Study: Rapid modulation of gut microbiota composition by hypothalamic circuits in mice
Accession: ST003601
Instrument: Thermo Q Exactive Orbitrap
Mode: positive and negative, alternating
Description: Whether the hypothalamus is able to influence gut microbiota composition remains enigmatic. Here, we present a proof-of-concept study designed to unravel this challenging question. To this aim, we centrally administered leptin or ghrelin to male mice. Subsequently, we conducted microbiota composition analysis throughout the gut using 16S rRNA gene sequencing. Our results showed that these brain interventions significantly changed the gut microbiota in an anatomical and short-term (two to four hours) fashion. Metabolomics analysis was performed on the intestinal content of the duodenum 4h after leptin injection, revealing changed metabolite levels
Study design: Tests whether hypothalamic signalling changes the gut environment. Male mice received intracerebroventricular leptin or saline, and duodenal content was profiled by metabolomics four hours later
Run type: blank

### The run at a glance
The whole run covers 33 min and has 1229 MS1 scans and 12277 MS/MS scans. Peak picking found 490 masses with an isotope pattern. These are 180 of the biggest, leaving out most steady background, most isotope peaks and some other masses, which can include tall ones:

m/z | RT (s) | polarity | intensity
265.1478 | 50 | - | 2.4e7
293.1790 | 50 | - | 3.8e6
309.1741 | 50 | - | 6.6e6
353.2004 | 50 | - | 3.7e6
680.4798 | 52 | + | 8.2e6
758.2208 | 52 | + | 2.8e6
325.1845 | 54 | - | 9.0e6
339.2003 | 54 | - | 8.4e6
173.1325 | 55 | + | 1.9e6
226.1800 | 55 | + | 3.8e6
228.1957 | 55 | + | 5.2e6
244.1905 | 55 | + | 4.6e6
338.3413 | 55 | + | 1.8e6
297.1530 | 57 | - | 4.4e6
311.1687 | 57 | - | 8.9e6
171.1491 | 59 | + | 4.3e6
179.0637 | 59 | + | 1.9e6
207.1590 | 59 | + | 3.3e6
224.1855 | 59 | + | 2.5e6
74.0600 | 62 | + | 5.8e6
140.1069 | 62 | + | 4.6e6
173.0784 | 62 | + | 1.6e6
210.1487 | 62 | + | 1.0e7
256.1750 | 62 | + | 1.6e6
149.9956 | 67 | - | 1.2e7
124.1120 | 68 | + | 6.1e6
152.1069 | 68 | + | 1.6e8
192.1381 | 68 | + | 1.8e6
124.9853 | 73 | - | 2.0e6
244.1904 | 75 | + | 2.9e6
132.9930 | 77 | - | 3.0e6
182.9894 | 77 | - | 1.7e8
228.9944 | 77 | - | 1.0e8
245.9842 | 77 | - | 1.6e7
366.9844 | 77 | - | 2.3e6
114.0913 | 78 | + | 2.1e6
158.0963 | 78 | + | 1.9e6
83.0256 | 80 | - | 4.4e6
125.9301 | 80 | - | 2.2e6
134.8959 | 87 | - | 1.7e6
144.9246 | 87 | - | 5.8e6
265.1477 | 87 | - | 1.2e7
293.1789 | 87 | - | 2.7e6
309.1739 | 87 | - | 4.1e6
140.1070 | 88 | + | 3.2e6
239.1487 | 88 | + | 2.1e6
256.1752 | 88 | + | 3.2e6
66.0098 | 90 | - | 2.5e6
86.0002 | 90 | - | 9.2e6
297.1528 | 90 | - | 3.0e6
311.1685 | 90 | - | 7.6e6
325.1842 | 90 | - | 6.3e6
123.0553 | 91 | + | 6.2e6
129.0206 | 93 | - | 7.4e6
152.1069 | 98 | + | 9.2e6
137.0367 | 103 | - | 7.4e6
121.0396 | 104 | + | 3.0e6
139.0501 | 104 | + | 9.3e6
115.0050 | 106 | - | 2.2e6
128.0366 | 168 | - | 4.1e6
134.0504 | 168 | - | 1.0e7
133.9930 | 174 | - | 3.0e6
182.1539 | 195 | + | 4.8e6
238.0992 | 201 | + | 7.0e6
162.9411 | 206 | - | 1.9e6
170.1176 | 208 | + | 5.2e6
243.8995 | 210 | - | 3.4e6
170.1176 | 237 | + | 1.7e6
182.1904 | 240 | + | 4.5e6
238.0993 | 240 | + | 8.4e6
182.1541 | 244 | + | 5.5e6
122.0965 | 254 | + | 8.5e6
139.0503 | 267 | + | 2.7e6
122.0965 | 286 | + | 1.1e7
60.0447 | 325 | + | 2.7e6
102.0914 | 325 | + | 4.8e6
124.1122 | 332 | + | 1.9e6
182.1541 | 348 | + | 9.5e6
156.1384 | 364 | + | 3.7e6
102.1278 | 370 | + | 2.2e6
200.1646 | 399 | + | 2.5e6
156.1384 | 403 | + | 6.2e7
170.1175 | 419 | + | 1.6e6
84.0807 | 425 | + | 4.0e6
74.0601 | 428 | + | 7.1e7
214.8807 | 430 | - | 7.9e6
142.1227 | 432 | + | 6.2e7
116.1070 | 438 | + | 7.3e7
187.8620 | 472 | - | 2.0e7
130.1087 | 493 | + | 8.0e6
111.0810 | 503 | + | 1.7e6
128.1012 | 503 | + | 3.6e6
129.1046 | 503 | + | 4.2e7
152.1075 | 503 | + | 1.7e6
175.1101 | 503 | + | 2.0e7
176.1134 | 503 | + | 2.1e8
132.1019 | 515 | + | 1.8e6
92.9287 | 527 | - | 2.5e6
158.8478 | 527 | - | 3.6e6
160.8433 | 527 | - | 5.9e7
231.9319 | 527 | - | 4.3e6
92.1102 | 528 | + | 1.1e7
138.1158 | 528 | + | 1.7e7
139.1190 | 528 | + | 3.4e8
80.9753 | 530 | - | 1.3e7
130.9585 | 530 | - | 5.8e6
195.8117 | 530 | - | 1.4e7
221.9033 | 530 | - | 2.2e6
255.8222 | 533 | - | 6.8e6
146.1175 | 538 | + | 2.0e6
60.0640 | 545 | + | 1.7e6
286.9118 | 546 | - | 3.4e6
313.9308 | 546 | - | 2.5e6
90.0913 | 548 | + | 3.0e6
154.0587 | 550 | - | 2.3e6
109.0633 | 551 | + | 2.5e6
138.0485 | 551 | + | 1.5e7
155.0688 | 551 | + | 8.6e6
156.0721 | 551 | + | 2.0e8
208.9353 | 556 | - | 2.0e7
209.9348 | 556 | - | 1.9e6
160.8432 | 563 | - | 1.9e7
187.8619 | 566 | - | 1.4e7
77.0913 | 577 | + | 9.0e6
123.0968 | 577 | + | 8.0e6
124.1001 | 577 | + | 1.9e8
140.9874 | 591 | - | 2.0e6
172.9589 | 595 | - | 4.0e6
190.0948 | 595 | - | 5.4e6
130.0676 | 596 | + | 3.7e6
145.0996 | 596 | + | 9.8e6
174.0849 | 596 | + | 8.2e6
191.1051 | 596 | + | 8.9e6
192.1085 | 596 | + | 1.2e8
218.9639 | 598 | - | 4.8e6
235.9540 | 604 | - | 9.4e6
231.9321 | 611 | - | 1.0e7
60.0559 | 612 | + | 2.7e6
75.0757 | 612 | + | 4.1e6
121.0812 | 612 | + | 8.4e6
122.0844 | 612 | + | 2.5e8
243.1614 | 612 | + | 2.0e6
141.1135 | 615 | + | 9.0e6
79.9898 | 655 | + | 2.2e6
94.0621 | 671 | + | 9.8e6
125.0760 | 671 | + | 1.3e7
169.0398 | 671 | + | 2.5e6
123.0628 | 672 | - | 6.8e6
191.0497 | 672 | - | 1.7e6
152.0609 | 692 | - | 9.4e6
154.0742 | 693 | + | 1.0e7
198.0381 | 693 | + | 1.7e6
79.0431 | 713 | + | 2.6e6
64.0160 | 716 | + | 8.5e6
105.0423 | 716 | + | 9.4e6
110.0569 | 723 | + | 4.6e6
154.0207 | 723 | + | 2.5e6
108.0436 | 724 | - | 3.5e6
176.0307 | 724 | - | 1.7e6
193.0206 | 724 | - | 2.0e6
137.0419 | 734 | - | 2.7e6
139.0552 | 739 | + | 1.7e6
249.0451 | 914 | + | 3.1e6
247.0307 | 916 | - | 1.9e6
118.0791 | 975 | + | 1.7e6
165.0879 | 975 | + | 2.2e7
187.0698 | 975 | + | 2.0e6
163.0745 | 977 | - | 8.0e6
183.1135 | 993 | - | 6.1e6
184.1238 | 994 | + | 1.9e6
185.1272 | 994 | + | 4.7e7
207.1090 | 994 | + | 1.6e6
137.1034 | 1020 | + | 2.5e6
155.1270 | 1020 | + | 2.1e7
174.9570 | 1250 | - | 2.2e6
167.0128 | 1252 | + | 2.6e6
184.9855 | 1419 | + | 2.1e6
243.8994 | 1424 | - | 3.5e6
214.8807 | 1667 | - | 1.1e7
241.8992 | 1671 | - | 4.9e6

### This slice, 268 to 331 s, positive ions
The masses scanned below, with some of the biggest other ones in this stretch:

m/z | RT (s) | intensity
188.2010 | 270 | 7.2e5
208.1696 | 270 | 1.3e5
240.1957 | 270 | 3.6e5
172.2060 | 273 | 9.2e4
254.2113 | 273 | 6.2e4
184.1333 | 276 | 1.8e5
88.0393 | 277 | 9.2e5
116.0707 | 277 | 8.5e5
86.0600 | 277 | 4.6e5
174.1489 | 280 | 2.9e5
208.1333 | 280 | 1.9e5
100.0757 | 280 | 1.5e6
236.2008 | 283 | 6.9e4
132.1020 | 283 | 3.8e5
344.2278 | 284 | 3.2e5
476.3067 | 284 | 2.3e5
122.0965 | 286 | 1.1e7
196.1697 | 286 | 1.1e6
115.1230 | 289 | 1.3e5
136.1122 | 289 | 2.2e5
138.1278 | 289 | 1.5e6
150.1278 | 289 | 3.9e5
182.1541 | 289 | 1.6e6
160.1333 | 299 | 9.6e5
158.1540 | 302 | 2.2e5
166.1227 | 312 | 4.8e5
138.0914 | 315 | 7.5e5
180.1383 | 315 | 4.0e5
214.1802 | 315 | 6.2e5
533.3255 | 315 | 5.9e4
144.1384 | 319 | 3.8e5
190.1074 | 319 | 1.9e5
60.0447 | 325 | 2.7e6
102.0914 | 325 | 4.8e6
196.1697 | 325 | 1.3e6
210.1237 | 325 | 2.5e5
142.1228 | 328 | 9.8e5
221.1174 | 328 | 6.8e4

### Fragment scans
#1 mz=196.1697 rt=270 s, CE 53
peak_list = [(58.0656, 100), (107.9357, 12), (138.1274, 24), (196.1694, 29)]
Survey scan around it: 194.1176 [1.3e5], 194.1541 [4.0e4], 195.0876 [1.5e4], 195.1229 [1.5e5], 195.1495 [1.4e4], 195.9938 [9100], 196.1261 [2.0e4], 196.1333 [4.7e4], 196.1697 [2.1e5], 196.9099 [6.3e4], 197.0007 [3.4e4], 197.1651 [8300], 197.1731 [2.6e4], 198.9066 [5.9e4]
The ion is C12H22NO+.
Peaks:
58.0656 = C3H8N+ (loss of C9H14O)
138.1274 = C9H16N+ (loss of C3H6O)
196.1694 = C12H22NO+ (precursor)

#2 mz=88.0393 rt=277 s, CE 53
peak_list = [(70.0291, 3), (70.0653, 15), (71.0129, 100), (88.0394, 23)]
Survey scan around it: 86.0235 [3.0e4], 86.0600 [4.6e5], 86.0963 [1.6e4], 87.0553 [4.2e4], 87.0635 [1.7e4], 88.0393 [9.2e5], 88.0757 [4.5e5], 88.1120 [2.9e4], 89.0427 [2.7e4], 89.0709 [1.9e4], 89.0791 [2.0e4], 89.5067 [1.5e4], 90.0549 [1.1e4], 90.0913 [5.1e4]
The ion is C3H6NO2+.
Peaks:
71.0129 = C3H3O2+ (loss of NH3)
88.0394 = C3H6NO2+ (precursor)

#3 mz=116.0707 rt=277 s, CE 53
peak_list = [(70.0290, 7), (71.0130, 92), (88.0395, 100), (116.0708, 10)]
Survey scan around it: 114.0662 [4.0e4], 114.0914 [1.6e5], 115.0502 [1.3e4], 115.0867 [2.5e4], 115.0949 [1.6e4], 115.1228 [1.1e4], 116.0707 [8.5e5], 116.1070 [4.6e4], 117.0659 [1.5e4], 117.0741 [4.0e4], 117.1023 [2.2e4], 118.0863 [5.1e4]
Ion C5H10NO2+, likely [M+H]+ of C5H9NO2; structure open.
Peaks:
70.0290 = C3H4NO+ (loss of C2H6O)
71.0130 = C3H3O2+ (loss of C2H7N)
88.0395 = C3H6NO2+ (loss of C2H4)
116.0708 = C5H10NO2+ (precursor)

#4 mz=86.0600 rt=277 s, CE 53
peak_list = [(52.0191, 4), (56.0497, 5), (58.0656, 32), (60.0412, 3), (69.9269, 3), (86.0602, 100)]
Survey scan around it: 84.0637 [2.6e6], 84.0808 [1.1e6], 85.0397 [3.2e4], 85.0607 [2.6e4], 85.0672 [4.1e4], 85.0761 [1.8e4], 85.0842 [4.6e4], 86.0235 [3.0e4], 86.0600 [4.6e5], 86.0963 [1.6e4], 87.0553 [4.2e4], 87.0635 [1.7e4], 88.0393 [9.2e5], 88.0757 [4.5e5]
The ion is C4H8NO+.
Peaks:
52.0191 = C3H2N+
56.0497 = C3H6N+ (loss of CH2O)
58.0656 = C3H8N+ (loss of CO)
86.0602 = C4H8NO+ (precursor)
Possible structures for C4H7NO [M+H]+ (probability):
0.15 1,3-dimethylaziridin-2-one, CC1C(=O)N1C
0.06 3-ethylaziridin-2-one, CCC1NC1=O
0.04 3,3-dimethylaziridin-2-one, CC1(C)NC1=O
0.75 other

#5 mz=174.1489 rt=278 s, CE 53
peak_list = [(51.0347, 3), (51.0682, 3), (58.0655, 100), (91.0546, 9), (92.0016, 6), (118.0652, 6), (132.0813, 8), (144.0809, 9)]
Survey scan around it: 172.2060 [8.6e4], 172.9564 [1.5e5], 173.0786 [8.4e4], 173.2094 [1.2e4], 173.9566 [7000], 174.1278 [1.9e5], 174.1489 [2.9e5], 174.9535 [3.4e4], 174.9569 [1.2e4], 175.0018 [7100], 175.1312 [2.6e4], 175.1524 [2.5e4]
Ion C9H20NO2+, likely [M+H]+ of C9H19NO2; structure open.
Peaks:
58.0655 = C3H8N+ (loss of C6H12O2)
91.0546 = C7H7+

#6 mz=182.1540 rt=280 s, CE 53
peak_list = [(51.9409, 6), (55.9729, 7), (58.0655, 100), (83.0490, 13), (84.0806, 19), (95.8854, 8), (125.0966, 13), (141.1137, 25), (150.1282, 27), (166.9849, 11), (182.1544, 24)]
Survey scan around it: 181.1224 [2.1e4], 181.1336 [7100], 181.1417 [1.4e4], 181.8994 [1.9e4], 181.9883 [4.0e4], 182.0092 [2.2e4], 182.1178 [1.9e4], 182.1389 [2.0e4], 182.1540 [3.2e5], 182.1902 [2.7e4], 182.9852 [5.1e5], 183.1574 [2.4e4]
The ion is C11H20NO+.
Peaks:
58.0655 = C3H8N+ (loss of C8H12O)
83.0490 = C5H7O+ (loss of C6H13N)
84.0806 = C5H10N+ (loss of C6H10O)
125.0966 = C8H13O+ (loss of C3H7N)
150.1282 = C10H16N+ (loss of CH4O)
182.1544 = C11H20NO+ (precursor)

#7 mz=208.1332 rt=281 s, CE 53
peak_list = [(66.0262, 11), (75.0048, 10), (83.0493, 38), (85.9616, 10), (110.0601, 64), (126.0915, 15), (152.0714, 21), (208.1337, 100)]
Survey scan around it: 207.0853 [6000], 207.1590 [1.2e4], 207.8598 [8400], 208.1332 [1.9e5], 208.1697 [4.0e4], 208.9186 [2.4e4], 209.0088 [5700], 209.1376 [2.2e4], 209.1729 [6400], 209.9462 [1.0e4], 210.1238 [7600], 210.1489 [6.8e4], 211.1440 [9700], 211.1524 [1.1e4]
The ion is C12H18NO2+. Likely class: Benzene and substituted derivatives.
Peaks:
83.0493 = C5H7O+ (loss of C7H11NO)
110.0601 = C6H8NO+ (loss of C6H10O)
126.0915 = C7H12NO+ (loss of C5H6O)
152.0714 = C8H10NO2+ (loss of C4H8)
208.1337 = C12H18NO2+ (precursor)

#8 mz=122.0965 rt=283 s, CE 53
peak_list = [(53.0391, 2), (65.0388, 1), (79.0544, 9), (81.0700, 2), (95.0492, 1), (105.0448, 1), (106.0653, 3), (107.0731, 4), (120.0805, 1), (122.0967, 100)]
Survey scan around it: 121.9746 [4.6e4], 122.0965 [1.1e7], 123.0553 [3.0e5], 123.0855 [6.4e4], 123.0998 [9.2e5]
The ion is C8H12N+. Likely class: Pyridines and derivatives.
Peaks:
53.0391 = C4H5+ (loss of C4H7N)
65.0388 = C5H5+ (loss of C3H7N)
79.0544 = C6H7+ (loss of C2H5N)
81.0700 = C6H9+ (loss of C2H3N)
106.0653 = C7H8N+ (loss of CH4)
107.0731 = C7H9N+•
122.0967 = C8H12N+ (precursor)

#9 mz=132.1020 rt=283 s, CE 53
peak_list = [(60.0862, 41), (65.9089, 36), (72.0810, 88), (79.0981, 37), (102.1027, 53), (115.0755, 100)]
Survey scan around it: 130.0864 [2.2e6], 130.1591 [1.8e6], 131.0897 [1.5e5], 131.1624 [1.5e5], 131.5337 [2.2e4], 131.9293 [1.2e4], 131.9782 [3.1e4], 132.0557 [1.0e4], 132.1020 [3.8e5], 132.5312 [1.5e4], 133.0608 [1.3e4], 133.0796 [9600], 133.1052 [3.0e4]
The ion is C6H14NO2+.
Peaks:
72.0810 = C4H10N+ (loss of C2H4O2)
115.0755 = C6H11O2+ (loss of NH3)

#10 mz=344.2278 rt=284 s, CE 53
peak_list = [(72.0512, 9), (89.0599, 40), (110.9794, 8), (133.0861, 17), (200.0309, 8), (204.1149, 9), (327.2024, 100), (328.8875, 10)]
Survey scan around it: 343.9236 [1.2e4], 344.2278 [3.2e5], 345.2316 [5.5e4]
[M+NH4]+ of C14H30O8: heptaethylene glycol, OCCOCCOCCOCCOCCOCCOCCO, or an isomer much like it. Likely class: Organooxygen compounds.
Peaks:
89.0599 = C4H9O2+
133.0861 = C6H13O3+
327.2024 = C14H31O8+ (loss of NH3)
Possible structures for C14H30O8 [M+NH4]+ (probability):
0.46 heptaethylene glycol, OCCOCCOCCOCCOCCOCCOCCO
0.54 other

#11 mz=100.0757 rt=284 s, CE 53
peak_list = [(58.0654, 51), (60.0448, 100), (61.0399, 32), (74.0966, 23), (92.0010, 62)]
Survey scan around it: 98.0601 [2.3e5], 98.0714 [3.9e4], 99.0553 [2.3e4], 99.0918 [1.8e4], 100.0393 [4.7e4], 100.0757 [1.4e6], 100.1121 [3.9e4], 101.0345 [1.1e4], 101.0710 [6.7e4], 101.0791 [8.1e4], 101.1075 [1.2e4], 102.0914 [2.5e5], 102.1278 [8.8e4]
The ion is C5H10NO+.
Peaks:
58.0654 = C3H8N+ (loss of C2H2O)
60.0448 = C2H6NO+ (loss of C3H4)

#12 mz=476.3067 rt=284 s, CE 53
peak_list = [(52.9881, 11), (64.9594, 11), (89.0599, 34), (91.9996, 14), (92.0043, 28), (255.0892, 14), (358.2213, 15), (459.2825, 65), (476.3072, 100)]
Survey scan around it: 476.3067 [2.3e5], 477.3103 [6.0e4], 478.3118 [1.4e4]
Precursor loses NH3 to 459.2825. No formula scored well. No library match.

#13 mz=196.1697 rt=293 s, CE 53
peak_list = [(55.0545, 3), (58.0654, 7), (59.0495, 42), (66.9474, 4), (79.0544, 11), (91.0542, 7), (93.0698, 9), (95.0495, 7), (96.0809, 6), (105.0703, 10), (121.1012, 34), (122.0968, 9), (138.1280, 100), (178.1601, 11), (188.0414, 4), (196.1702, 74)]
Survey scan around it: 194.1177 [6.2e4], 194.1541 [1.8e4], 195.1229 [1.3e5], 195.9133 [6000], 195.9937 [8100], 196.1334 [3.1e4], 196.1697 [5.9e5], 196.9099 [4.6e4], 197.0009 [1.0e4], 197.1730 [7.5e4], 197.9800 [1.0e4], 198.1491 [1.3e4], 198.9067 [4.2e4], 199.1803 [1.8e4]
The ion is C12H22NO+.
Peaks:
58.0654 = C3H8N+ (loss of C9H14O)
59.0495 = C3H7O+ (loss of C9H15N)
79.0544 = C6H7+ (loss of C6H15NO)
91.0542 = C7H7+
93.0698 = C7H9+ (loss of C5H13NO)
95.0495 = C6H7O+ (loss of C6H15N)
96.0809 = C6H10N+ (loss of C6H12O)
105.0703 = C8H9+
121.1012 = C9H13+ (loss of C3H9NO)
122.0968 = C8H12N+ (loss of C4H10O)
138.1280 = C9H16N+ (loss of C3H6O)
178.1601 = C12H20N+ (loss of H2O)
196.1702 = C12H22NO+ (precursor)

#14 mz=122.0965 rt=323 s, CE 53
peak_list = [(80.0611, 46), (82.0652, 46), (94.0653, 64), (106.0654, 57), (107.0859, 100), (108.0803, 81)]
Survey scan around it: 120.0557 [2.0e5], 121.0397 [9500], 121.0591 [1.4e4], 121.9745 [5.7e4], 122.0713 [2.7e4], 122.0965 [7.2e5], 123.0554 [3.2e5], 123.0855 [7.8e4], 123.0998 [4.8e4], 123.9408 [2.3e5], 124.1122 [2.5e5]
The ion is C8H12N+.
Peaks:
82.0652 = C5H8N+ (loss of C3H4)
94.0653 = C6H8N+ (loss of C2H4)
106.0654 = C7H8N+ (loss of CH4)
108.0803 = C7H10N+ (loss of CH2)
Possible structures for C8H11N [M+H]+ (probability):
0.25 5-Ethyl-2-methylpyridine, CCc1ccc(C)nc1
0.75 other

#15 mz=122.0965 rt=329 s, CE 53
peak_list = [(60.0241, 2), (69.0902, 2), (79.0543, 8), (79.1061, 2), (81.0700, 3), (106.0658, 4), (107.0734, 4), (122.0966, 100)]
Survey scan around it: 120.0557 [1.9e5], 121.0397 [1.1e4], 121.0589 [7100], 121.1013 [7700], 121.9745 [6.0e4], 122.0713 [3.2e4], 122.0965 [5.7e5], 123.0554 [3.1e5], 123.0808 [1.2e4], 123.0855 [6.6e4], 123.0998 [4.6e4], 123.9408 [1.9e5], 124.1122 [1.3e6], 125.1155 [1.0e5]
The ion is C8H12N+.
Peaks:
79.0543 = C6H7+ (loss of C2H5N)
81.0700 = C6H9+ (loss of C2H3N)
106.0658 = C7H8N+ (loss of CH4)
107.0734 = C7H9N+•
122.0966 = C8H12N+ (precursor)

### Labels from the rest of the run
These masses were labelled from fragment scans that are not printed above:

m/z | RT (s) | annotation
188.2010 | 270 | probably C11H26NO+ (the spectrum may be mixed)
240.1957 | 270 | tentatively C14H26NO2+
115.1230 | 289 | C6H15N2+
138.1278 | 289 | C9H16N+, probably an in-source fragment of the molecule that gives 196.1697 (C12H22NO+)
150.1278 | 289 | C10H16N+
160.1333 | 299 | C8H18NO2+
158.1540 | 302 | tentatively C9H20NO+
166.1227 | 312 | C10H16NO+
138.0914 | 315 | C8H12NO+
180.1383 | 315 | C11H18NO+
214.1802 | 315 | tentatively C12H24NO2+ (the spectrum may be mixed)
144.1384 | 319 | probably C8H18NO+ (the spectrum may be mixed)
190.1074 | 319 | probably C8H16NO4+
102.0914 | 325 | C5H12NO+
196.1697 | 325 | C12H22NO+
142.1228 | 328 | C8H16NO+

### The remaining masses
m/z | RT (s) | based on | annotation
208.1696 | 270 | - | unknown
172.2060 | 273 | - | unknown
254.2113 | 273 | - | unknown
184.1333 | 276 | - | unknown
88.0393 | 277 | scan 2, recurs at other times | C3H6NO2+ (perhaps background, or a peak's tail)
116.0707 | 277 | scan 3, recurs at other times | probably C5H9NO2 [M+H]+ (perhaps background, or a peak's tail)
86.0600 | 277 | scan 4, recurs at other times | C4H8NO+ (perhaps background, or a peak's tail)
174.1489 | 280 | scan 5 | probably C9H19NO2 [M+H]+
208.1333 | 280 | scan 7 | C12H18NO2+
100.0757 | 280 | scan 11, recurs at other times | C5H10NO+ (perhaps background, or a peak's tail)
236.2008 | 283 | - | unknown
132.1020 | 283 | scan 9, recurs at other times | C6H14NO2+ (perhaps background, or a peak's tail)
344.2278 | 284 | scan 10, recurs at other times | heptaethylene glycol or an isomer, C14H30O8 [M+NH4]+, usually a lab contaminant (perhaps background, or a peak's tail)
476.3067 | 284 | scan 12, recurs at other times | unknown (perhaps background, or a peak's tail)
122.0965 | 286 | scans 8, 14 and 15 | C8H12N+
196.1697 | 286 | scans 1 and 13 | C12H22NO+
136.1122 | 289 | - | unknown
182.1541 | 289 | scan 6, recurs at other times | C11H20NO+ (perhaps background, or a peak's tail)
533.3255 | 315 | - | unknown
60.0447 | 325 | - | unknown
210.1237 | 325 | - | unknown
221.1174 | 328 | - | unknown